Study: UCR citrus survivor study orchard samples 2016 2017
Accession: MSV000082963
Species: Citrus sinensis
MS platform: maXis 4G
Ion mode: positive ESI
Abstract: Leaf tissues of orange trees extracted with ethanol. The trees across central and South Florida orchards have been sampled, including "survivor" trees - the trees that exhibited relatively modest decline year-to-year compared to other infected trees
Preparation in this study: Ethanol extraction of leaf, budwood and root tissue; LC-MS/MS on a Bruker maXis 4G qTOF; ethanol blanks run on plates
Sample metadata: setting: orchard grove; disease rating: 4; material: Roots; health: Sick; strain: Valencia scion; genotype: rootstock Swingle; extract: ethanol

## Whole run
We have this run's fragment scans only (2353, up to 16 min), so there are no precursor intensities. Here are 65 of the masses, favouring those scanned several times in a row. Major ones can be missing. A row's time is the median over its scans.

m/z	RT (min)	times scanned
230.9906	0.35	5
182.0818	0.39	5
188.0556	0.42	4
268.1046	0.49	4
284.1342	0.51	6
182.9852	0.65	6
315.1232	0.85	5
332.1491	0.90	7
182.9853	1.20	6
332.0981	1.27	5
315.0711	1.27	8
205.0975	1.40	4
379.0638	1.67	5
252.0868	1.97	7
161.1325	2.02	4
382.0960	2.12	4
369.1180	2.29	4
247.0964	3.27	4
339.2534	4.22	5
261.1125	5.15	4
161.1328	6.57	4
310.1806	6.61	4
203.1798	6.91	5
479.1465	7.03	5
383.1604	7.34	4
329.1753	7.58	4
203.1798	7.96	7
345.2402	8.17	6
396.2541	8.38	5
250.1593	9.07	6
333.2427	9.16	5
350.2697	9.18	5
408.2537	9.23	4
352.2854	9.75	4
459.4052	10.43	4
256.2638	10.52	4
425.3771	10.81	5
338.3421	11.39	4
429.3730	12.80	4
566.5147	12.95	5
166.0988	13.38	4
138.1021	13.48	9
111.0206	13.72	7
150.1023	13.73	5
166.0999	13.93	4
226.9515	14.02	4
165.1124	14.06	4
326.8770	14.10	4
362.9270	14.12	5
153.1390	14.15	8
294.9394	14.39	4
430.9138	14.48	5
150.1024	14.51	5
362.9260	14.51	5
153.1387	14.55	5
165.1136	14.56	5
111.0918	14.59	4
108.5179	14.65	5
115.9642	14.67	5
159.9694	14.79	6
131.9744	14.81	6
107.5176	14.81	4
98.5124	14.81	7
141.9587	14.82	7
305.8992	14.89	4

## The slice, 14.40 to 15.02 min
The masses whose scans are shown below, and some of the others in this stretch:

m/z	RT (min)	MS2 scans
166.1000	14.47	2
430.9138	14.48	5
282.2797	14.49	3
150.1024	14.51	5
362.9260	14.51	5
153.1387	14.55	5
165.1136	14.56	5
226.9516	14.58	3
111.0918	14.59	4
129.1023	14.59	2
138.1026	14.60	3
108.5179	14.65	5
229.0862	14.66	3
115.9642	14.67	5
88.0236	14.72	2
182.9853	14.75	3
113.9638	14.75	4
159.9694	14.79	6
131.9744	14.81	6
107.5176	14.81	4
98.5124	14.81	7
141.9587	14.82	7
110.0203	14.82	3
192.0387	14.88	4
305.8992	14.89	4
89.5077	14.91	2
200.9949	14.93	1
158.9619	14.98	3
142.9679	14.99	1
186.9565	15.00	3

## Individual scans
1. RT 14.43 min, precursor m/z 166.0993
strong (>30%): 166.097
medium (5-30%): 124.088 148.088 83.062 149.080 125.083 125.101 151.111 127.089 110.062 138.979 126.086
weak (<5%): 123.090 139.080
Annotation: Mass differences fit H2O to 148.088, C2H2O to 124.088. No formula scored well. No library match.

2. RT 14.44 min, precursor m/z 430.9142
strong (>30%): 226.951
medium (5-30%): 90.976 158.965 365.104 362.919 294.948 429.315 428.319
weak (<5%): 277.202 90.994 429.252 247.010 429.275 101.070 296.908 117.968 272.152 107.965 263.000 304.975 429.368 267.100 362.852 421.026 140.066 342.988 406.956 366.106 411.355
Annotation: Likely salt cluster ion. This scan alone may not settle the call.

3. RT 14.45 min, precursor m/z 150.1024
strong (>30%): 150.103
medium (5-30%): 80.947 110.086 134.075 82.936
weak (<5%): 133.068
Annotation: Tentative composition C8H12N3+. This scan alone may not settle the call.

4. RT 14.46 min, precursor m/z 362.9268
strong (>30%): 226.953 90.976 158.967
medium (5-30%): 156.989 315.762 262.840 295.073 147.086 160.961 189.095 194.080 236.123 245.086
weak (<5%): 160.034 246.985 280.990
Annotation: Likely salt cluster ion.

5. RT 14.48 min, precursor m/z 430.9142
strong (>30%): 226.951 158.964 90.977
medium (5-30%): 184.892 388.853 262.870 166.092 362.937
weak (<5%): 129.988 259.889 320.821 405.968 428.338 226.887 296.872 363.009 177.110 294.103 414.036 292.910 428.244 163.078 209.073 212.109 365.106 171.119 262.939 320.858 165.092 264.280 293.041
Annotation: Likely salt cluster ion.

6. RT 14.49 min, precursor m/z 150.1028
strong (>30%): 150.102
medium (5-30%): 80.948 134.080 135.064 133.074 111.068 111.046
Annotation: Tentative composition C8H12N3+. This scan alone may not settle the call.

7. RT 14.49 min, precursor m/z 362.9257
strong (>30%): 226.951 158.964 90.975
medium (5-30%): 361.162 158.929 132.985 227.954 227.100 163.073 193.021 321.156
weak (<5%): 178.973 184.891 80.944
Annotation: Likely salt cluster ion.

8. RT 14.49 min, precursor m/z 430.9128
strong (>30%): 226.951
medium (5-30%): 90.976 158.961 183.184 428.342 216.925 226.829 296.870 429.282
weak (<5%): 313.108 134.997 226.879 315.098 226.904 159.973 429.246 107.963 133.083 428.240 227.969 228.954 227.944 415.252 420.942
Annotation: Likely salt cluster ion.

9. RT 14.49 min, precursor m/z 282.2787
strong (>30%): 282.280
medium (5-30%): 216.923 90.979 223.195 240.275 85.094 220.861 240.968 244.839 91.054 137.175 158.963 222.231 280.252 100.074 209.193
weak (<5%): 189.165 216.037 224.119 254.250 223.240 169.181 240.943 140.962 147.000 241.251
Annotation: The ion is C18H36NO+. This scan alone may not settle the call.

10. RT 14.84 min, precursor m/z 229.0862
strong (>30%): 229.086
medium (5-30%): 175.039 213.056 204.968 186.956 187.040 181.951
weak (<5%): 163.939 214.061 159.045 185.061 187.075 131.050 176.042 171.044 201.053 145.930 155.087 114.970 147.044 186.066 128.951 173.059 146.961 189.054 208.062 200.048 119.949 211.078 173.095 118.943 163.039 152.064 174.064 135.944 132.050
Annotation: Likely formula C14H12O3 ([M+H]+, ion C14H13O3+).
Peak formulas, by exact mass:
- 131.050: C9H7O+
- 147.044: C9H7O2+
- 159.045: C10H7O2+
- 163.039: C9H7O3+
- 171.044: C11H7O2+
- 173.059: C11H9O2+
- 175.039: C10H7O3+
- 185.061: C12H9O2+
- 187.040: C11H7O3+
- 187.075: C12H11O2+
- 189.054: C11H9O3+
- 213.056: C13H9O3+
- 229.086: C14H13O3+ precursor
Possible structures for C14H12O3 [M+H]+ (probability):
- Seselin, CC1(C)C=Cc2c(ccc3ccc(=O)oc23)O1: 0.15
- Xanthyletin, CC1(C)C=Cc2cc3ccc(=O)oc3cc2O1: 0.10
- other: 0.75

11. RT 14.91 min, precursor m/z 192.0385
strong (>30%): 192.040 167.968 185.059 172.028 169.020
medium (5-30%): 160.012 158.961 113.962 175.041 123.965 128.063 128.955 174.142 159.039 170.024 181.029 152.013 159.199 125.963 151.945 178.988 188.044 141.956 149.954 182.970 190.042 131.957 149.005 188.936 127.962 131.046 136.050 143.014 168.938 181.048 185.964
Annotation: Mass differences fit CH4O to 160.012. Small ions: 136.050 C6H6N3O+. No formula scored well. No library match.

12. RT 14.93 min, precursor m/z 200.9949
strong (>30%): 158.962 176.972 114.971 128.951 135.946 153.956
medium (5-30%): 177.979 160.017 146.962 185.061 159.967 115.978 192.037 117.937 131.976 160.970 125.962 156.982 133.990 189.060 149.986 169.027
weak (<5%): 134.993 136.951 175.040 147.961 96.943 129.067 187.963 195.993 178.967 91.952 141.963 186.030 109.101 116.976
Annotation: Likely inorganic or metal-containing ion.

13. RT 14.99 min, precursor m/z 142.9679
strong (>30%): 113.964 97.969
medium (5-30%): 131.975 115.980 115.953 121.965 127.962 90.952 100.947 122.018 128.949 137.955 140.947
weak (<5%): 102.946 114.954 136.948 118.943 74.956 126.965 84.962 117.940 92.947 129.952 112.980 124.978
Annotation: Likely inorganic or metal-containing ion.

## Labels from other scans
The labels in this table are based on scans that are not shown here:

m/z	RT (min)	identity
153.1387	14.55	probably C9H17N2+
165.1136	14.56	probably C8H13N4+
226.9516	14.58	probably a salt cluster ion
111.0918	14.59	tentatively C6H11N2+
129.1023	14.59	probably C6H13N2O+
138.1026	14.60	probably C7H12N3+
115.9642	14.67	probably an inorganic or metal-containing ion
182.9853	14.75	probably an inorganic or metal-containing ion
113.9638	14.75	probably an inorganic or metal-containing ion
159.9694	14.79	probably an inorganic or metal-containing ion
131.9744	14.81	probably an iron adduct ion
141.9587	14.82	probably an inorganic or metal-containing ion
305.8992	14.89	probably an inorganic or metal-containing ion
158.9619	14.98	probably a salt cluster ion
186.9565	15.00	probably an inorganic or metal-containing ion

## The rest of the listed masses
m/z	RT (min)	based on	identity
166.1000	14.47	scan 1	unknown
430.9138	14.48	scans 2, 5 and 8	probably a salt cluster ion
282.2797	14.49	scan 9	probably C18H36NO+
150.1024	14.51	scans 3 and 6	tentatively C8H12N3+
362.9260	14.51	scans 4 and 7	probably a salt cluster ion
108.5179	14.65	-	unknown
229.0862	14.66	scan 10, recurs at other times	probably C14H12O3 [M+H]+ (perhaps background, or a peak's tail)
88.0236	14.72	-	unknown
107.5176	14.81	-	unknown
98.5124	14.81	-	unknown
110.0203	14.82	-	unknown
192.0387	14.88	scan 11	unknown
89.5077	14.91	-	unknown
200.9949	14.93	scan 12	probably an inorganic or metal-containing ion
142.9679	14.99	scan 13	probably an inorganic or metal-containing ion